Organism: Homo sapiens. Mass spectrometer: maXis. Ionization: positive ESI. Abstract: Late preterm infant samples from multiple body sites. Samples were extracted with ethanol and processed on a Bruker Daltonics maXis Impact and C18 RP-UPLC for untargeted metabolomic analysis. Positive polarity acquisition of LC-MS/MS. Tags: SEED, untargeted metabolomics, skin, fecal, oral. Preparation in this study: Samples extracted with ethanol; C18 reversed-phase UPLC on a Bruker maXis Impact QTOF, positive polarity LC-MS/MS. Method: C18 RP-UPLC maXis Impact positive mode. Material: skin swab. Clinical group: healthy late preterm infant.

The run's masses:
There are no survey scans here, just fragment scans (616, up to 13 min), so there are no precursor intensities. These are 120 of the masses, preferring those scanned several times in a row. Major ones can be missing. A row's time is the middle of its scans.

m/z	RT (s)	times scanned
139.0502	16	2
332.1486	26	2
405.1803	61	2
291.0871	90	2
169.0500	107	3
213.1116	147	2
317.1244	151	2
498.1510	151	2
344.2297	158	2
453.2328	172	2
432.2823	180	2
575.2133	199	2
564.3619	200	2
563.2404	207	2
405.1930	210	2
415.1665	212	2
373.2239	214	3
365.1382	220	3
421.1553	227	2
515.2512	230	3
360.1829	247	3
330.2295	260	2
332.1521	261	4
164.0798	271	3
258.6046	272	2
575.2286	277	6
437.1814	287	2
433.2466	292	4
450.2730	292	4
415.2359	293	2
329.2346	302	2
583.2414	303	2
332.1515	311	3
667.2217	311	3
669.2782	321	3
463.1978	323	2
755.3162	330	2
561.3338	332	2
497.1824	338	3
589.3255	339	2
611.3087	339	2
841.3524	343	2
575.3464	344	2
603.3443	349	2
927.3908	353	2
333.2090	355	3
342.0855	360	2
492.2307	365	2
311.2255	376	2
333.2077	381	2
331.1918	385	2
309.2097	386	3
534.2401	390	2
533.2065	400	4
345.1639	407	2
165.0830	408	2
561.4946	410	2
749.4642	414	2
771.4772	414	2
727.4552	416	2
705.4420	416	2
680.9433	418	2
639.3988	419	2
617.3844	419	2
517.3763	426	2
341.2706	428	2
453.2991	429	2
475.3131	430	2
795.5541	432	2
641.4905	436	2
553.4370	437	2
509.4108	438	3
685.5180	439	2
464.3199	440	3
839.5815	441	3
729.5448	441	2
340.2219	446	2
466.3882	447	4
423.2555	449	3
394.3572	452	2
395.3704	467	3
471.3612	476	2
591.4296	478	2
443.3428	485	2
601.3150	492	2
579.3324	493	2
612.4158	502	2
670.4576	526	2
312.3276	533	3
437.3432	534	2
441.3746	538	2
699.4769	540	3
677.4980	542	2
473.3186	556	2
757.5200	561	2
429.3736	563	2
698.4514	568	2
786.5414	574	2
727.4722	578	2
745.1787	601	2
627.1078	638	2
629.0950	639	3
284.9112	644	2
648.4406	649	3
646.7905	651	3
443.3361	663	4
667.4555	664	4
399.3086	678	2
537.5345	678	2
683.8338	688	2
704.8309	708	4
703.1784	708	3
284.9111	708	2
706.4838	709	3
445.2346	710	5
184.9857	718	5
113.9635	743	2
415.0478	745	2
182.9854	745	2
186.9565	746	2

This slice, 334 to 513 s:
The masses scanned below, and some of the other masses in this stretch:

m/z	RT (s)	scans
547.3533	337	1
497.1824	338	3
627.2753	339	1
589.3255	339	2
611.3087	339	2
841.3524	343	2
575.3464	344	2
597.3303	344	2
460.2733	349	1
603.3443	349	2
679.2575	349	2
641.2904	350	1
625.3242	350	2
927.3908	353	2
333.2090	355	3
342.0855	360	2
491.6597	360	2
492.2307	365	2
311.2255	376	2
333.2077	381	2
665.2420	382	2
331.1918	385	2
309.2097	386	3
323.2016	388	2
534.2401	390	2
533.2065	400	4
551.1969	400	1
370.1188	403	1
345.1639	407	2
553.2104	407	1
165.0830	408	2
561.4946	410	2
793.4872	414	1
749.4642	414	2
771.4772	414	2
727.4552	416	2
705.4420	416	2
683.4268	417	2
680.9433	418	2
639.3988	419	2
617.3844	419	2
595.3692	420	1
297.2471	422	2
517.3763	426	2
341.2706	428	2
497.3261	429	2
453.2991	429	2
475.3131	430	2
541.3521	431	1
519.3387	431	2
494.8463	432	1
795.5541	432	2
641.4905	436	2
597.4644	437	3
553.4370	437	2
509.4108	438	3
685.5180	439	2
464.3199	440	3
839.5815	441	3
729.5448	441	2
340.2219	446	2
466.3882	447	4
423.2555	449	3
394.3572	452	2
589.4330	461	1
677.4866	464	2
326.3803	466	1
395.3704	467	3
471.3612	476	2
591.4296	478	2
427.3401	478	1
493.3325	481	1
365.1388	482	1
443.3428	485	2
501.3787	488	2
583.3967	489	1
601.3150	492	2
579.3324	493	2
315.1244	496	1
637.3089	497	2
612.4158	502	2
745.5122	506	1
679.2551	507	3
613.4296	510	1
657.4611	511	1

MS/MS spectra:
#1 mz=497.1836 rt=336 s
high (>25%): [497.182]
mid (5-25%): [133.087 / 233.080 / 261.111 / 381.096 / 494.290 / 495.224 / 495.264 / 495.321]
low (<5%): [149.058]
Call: Ion C25H30NaO9+, likely [M+Na]+ of C25H30O9; structure open. Class: Benzene and substituted derivatives. A better scan would help confirm this.
Fragment ions:
  m/z 497.182 C25H30NaO9+ precursor
  m/z 381.096 C19H18NaO7+
  m/z 133.087 C6H13O3+

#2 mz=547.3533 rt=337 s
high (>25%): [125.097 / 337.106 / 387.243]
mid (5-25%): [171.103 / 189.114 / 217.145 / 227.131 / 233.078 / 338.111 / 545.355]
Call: Best ion formula, uncertain: C28H51O10+. A better scan would help confirm this.

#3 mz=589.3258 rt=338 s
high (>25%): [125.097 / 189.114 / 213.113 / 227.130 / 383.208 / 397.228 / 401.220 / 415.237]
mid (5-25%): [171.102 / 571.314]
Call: Best ion formula, uncertain: C29H49O12+. Another ion of the same compound would help confirm this.
Fragment ions:
  m/z 571.314 C29H47O11+ (H2O lost)
  m/z 415.237 C21H35O8+
  m/z 401.220 C20H33O8+
  m/z 383.208 C20H31O7+
  m/z 227.130 C12H19O4+
  m/z 213.113 C11H17O4+
  m/z 189.114 C9H17O4+
  m/z 171.102 C9H15O3+
  m/z 125.097 C8H13O+

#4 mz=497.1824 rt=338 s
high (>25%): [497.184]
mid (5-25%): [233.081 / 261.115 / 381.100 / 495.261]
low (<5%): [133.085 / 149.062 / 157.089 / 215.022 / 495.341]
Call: Composition C25H30NaO9+; not identified further. A better scan would help confirm this.

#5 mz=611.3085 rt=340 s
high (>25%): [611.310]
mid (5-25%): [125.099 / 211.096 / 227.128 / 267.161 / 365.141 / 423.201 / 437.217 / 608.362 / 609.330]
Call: Best ion formula, uncertain: C29H48NaO12+.
Fragment ions:
  m/z 611.310 C29H48NaO12+ precursor
  m/z 267.161 C15H23O4+

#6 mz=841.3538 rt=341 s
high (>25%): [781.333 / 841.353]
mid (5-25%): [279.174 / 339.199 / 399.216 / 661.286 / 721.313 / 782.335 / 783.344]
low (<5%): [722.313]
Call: Neutral losses: C2H4O2 to 781.333, C6H12O6 to 661.286.

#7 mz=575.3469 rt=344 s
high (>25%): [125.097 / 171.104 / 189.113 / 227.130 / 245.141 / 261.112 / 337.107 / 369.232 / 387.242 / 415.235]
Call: Best ion formula, uncertain: C29H51O11+.
Fragment ions:
  m/z 415.235 C21H35O8+
  m/z 387.242 C20H35O7+
  m/z 261.112 C15H17O4+
  m/z 245.141 C12H21O5+
  m/z 227.130 C12H19O4+
  m/z 189.113 C9H17O4+
  m/z 125.097 C8H13O+

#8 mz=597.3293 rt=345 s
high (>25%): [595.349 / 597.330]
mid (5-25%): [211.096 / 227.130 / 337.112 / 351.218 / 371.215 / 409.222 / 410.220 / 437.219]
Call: Composition C29H50NaO11+; not identified further. A better scan would help confirm this.
Fragment ions:
  m/z 597.330 C29H50NaO11+ precursor
  m/z 437.219 C21H34NaO8+
  m/z 227.130 C12H19O4+

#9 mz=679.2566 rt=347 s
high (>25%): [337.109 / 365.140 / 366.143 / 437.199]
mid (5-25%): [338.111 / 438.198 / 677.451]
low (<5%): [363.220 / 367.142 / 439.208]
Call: Tentative formulas, best first: C40H39O10+ 0.13.

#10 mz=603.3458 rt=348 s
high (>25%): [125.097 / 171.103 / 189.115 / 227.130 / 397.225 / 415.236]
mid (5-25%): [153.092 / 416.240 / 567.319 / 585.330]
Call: Best ion formula, uncertain: C30H51O12+.
Fragment ions:
  m/z 585.330 C30H49O11+ (H2O lost)
  m/z 567.319 C30H47O10+ (2 H2O lost)
  m/z 415.236 C21H35O8+
  m/z 397.225 C21H33O7+
  m/z 227.130 C12H19O4+
  m/z 189.115 C9H17O4+
  m/z 171.103 C9H15O3+
  m/z 153.092 C9H13O2+
  m/z 125.097 C8H13O+

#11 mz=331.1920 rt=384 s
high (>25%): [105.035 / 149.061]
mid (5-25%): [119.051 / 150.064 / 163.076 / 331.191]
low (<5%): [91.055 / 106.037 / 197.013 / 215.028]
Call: [M+Na]+ of C18H28O4; best candidate, uncertain: 2-(2-heptoxyethoxy)ethyl benzoate, CCCCCCCOCCOCCOC(=O)c1ccccc1.
Candidates for C18H28O4 [M+Na]+, with the chance of each:
  0.58 2-(2-heptoxyethoxy)ethyl benzoate, CCCCCCCOCCOCCOC(=O)c1ccccc1
  0.42 other
Fragment ions:
  m/z 331.191 C18H28NaO4+ precursor
  m/z 163.076 C10H11O2+
  m/z 149.061 C9H9O2+
  m/z 119.051 C8H7O+
  m/z 105.035 C7H5O+

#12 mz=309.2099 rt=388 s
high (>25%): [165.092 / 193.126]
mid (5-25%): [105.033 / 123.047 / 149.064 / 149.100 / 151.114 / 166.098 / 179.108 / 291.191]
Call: Elutes with scan 11, and together they fit one molecule, C18H28O4, as [M+Na]+ there and [M+H]+ here. That would make the ion C18H29O4+.
Fragment ions:
  m/z 179.108 C11H15O2+
  m/z 165.092 C10H13O2+
  m/z 151.114 C10H15O+
  m/z 105.033 C7H5O+

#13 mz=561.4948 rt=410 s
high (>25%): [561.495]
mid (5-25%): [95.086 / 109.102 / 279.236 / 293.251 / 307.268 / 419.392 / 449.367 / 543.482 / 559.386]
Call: Composition C36H65O4+; not identified further.
Fragment ions:
  m/z 561.495 C36H65O4+ precursor
  m/z 543.482 C36H63O3+ (H2O lost)
  m/z 449.367 C28H49O4+
  m/z 419.392 C28H51O2+
  m/z 293.251 C19H33O2+
  m/z 279.236 C18H31O2+
  m/z 109.102 C8H13+
  m/z 95.086 C7H11+

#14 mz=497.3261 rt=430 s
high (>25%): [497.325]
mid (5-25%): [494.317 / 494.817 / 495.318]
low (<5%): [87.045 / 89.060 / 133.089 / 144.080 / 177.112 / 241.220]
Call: Fragments with one fitting formula: 89.060 C4H9O2+, 87.045 C4H7O2+. Possible markers: 89.060 (polyethylene glycol unit).

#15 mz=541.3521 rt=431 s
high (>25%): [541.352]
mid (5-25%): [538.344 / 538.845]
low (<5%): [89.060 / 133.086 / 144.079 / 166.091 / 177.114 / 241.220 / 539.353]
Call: Fragments with one fitting formula: 89.060 C4H9O2+. Possible markers: 89.060 (polyethylene glycol unit).

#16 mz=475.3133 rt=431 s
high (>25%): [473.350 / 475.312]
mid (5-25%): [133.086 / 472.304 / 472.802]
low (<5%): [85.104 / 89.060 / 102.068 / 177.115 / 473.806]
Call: Best ion formula, uncertain: C27H43N2O5+. This spectrum alone may not be enough to confirm it.

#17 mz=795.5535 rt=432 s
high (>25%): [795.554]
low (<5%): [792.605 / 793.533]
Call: Best ion formula, uncertain: C39H80NaO14+. Another ion of the same compound would help confirm this.

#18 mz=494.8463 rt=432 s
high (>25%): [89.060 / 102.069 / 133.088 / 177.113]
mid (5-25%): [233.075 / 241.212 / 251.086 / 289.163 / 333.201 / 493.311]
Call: Fragments with one fitting formula: 89.060 C4H9O2+. Possible markers: 89.060 (polyethylene glycol unit).

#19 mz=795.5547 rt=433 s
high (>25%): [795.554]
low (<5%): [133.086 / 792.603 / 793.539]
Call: Best ion formula, uncertain: C39H80NaO14+. Another ion of the same compound would help confirm this.

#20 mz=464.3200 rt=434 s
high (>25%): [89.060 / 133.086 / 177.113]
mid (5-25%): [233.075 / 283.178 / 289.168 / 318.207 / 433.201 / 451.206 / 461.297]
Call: Fragments with one fitting formula: 89.060 C4H9O2+. Possible markers: 89.060 (polyethylene glycol unit).

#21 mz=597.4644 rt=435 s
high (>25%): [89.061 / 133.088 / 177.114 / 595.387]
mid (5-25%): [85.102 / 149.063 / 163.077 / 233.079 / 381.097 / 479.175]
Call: Fragments with one fitting formula: 89.061 C4H9O2+, 85.102 C6H13+. Possible markers: 89.061 (polyethylene glycol unit).

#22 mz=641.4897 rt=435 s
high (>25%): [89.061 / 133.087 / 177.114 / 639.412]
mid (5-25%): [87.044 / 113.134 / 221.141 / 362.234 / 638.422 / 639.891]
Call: Ion C33H69O11+, likely [M+H]+ of C33H68O11; structure open. A better scan would help confirm this.
Candidates for C33H68O11 [M+H]+, with the chance of each:
  0.24 C13-Alcohol-10-ethoxylate, CCCCCCCCCCCCCOCCOCCOCCOCCOCCOCCOCCOCCOCCOCCO
  0.76 other
Fragment ions:
  m/z 221.141 C10H21O5+
  m/z 177.114 C8H17O4+
  m/z 133.087 C6H13O3+
  m/z 113.134 C8H17+
  m/z 89.061 C4H9O2+
  m/z 87.044 C4H7O2+

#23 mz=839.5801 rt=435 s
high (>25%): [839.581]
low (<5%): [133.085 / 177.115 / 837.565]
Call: Best ion formula, uncertain: C41H84NaO15+. A better scan would help confirm this.

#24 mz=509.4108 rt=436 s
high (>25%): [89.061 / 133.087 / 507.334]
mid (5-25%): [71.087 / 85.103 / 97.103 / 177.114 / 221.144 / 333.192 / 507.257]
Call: Best ion formula, uncertain: C27H57O8+.
Candidates for C27H56O8 [M+H]+, with the chance of each:
  0.21 CCCCCCCCCCCCCOCCOCCOCCOCCOCCOCCOCCO
  0.04 CC(C)CCCCCCCCCCOCCOCCOCCOCCOCCOCCOCCO
  0.75 other
Fragment ions:
  m/z 97.103 C7H13+
  m/z 85.103 C6H13+
  m/z 71.087 C5H11+

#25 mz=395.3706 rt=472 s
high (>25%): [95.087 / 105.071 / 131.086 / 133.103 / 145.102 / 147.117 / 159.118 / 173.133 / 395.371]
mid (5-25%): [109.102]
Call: Ion C29H47+, likely [M+H-2H2O]+ of C29H50O2; structure open.
Fragment ions:
  m/z 395.371 C29H47+ precursor
  m/z 173.133 C13H17+
  m/z 159.118 C12H15+
  m/z 147.117 C11H15+
  m/z 145.102 C11H13+
  m/z 133.103 C10H13+
  m/z 131.086 C10H11+
  m/z 109.102 C8H13+
  m/z 105.071 C8H9+
  m/z 95.087 C7H11+

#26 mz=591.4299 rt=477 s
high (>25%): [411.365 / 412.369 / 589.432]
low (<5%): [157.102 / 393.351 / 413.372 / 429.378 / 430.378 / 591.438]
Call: Ion C35H59O7+, likely [M+H]+ of C35H58O7; structure open. A better scan would help confirm this.
Candidates for C35H58O7 [M+H]+, with the chance of each:
  0.43 CCC(CCC(C)C1CCC2C3C(=O)C=C4CC(OC5OC(CO)C(O)C(O)C5O)CCC4(C)C3CCC12C)C(C)C
  0.57 other
Fragment ions:
  m/z 411.365 C29H47O+

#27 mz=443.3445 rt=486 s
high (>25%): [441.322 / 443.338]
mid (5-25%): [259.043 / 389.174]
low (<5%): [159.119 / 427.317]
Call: Best ion formula, uncertain: C29H45O3+. What was isolated is the M+2 isotope of that ion.

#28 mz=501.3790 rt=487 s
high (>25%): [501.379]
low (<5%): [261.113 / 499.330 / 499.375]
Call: Best ion formula, uncertain: C26H54NaO7+. Another ion of the same compound would help confirm this.

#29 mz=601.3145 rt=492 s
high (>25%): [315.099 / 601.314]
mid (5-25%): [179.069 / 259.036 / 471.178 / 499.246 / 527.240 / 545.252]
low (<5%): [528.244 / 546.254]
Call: Ion C28H51NaO10P+, likely [M+Na]+ of C28H51O10P; structure open. A better scan would help confirm this.
Fragment ions:
  m/z 601.314 C28H51NaO10P+ precursor
  m/z 545.252 C24H43NaO10P+ (C4H8 lost)
  m/z 527.240 C24H41NaO9P+ (C4H10O lost)
  m/z 471.178 C20H33NaO9P+

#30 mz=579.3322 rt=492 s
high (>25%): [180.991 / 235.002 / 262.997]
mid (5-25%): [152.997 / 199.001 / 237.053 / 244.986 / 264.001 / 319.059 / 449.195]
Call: Elutes with scan 29, and together they fit one molecule, C28H51O10P, as [M+Na]+ there and [M+H]+ here. So this ion is probably C28H52O10P+.
Candidates for C28H51O10P [M+H]+, with the chance of each:
  0.13 CCCCOC(=O)CC(C(=O)OCCCC)P(=O)(OCCCC)C(CC(=O)OCCCC)C(=O)OCCCC (in silico)
  0.87 other
Fragment ions:
  m/z 449.195 C20H34O9P+
  m/z 244.986 C8H6O7P+
  m/z 180.991 C4H6O6P+
  m/z 152.997 C3H6O5P+

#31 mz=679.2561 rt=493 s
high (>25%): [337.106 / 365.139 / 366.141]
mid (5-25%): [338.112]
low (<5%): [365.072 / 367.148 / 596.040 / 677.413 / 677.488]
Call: Tentative formulas, best first: C33H43O15+ 0.13.

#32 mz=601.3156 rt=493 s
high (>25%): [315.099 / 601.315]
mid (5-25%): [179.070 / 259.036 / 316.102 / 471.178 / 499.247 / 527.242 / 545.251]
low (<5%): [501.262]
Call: Ion C28H51NaO10P+, likely [M+Na]+ of C28H51O10P; structure open. A better scan would help confirm this.
Fragment ions:
  m/z 601.315 C28H51NaO10P+ precursor
  m/z 545.251 C24H43NaO10P+ (C4H8 lost)
  m/z 527.242 C24H41NaO9P+ (C4H10O lost)
  m/z 471.178 C20H33NaO9P+

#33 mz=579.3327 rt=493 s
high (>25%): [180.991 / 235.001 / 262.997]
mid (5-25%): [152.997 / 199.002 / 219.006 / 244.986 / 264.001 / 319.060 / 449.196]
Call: Appears at about the same time as scan 29, and together they fit one molecule, C28H51O10P, as [M+Na]+ there and [M+H]+ here. The ion is then C28H52O10P+.
Candidates for C28H51O10P [M+H]+, with the chance of each:
  0.13 CCCCOC(=O)CC(C(=O)OCCCC)P(=O)(OCCCC)C(CC(=O)OCCCC)C(=O)OCCCC (in silico)
  0.87 other
Fragment ions:
  m/z 449.196 C20H34O9P+
  m/z 244.986 C8H6O7P+
  m/z 180.991 C4H6O6P+
  m/z 152.997 C3H6O5P+

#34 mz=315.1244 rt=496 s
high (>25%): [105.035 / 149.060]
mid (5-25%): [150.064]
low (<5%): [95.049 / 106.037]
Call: Likely Diethylene glycol dibenzoate, O=C(OCCOCCOC(=O)c1ccccc1)c1ccccc1 or a close isomer (C18H18O5, [M+H]+).
Candidates for C18H18O5 [M+H]+, with the chance of each:
  0.45 Diethylene glycol dibenzoate, O=C(OCCOCCOC(=O)c1ccccc1)c1ccccc1
  0.55 other
Fragment ions:
  m/z 149.060 C9H9O2+
  m/z 105.035 C7H5O+

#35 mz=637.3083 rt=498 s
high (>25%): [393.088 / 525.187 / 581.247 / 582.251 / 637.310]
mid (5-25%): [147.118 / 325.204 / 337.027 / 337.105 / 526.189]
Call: Tentative formulas, best first: C29H49O15+ 0.40. Neutral losses: C4H8 to 581.247.

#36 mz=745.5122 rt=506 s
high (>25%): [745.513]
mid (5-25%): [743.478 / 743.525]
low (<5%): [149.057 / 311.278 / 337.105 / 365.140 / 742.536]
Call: Best ion formula, uncertain: C38H74NaO12+. Another ion of the same compound would help confirm this.

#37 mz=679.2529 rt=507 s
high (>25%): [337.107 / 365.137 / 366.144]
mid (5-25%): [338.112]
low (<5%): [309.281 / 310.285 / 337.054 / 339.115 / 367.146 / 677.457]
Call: Tentative formulas, best first: C40H39O10+ 0.14.

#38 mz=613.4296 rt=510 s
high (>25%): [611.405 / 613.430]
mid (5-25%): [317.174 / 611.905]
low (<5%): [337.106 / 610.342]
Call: Composition C32H62NaO9+; not identified further. Another ion of the same compound would help confirm this.

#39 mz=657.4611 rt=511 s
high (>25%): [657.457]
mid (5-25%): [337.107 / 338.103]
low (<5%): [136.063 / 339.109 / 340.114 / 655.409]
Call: Composition C34H66NaO10+; not identified further. Another ion of the same compound would help confirm this.

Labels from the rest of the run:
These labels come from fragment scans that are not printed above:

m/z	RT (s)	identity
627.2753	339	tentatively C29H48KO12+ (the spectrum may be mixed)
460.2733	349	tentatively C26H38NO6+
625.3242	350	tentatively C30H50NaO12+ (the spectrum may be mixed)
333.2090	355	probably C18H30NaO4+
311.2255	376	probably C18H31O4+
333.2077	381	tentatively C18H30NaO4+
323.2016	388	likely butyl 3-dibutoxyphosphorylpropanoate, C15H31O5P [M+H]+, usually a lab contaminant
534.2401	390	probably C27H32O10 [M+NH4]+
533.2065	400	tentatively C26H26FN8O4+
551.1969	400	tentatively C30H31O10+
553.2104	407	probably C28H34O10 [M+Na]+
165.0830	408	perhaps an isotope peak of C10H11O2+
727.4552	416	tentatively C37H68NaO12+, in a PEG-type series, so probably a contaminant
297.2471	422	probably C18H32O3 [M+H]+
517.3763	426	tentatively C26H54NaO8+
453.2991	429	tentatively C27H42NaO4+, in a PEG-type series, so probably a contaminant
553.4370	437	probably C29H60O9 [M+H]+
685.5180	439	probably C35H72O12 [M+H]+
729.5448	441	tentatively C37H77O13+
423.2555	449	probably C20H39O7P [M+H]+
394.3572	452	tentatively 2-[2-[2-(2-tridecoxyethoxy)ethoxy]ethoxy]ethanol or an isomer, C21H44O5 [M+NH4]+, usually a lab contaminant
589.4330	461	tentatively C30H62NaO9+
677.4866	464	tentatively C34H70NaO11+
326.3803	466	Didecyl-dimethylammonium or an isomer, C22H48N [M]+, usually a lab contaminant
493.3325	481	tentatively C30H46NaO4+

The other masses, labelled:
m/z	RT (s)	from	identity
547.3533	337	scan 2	tentatively C28H51O10+
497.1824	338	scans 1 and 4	probably C25H30O9 [M+Na]+
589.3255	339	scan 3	tentatively C29H49O12+
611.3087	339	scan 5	tentatively C29H48NaO12+
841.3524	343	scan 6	no label
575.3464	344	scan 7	tentatively C29H51O11+
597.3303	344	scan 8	probably C29H50NaO11+
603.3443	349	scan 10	tentatively C30H51O12+
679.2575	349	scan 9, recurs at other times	no label (perhaps background, or a peak's tail)
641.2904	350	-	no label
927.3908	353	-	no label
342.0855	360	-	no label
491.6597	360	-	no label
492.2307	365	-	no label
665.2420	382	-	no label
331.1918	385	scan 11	tentatively 2-(2-heptoxyethoxy)ethyl benzoate, C18H28O4 [M+Na]+, usually a lab contaminant
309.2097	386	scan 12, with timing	probably [M+H]+ of the molecule that gives 331.1918 (tentatively 2-(2-heptoxyethoxy)ethyl benzoate), usually a lab contaminant
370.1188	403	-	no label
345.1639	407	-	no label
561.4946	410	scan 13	C36H65O4+
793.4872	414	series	likely an ethoxylated polymer, in a series 44.026 Da apart in neutral mass
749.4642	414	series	likely an ethoxylated polymer, in a series 44.026 Da apart in neutral mass
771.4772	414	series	likely an ethoxylated polymer, in a series 44.026 Da apart in neutral mass
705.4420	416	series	likely an ethoxylated polymer, in a series 44.026 Da apart in neutral mass
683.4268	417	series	likely an ethoxylated polymer, in a series 44.026 Da apart in neutral mass
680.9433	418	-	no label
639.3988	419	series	likely an ethoxylated polymer, in a series 44.026 Da apart in neutral mass
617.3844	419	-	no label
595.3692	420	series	likely an ethoxylated polymer, in a series 44.026 Da apart in neutral mass
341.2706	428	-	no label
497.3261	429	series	likely an ethoxylated polymer, in a series 44.026 Da apart in neutral mass
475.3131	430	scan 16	tentatively C27H43N2O5+
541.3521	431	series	likely an ethoxylated polymer, in a series 44.026 Da apart in neutral mass
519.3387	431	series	likely an ethoxylated polymer, in a series 44.026 Da apart in neutral mass
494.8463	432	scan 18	no label
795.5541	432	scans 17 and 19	tentatively C39H80NaO14+
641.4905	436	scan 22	probably C33H68O11 [M+H]+
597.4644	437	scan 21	no label
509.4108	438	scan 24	tentatively C27H57O8+
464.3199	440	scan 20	no label
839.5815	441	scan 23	tentatively C41H84NaO15+
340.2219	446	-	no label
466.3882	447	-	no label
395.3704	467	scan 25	probably C29H50O2 [M+H-2H2O]+
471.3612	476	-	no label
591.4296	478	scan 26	probably C35H58O7 [M+H]+
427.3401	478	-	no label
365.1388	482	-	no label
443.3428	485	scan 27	perhaps an isotope peak of C29H45O3+
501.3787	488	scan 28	tentatively C26H54NaO7+
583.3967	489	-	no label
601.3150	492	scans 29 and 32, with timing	probably [M+Na]+ of the molecule that gives 579.3324 (C28H51O10P)
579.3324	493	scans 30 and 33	probably C28H51O10P [M+H]+
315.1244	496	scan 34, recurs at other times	likely Diethylene glycol dibenzoate or an isomer, C18H18O5 [M+H]+, usually a lab contaminant (perhaps background, or a peak's tail)
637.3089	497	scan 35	no label
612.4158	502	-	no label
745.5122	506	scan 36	tentatively C38H74NaO12+
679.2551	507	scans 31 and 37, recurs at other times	no label (perhaps background, or a peak's tail)
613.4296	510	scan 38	probably C32H62NaO9+
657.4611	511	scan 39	probably C34H66NaO10+

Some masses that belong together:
- At 385 s, 2 masses probably come from one molecule, tentatively 2-(2-heptoxyethoxy)ethyl benzoate (C18H28O4), usually a lab contaminant: 331.1918 [M+Na]+ and 309.2097 [M+H]+.
- At 493 s, 2 masses probably come from one molecule, C28H51O10P: 579.3324 [M+H]+ and 601.3150 [M+Na]+.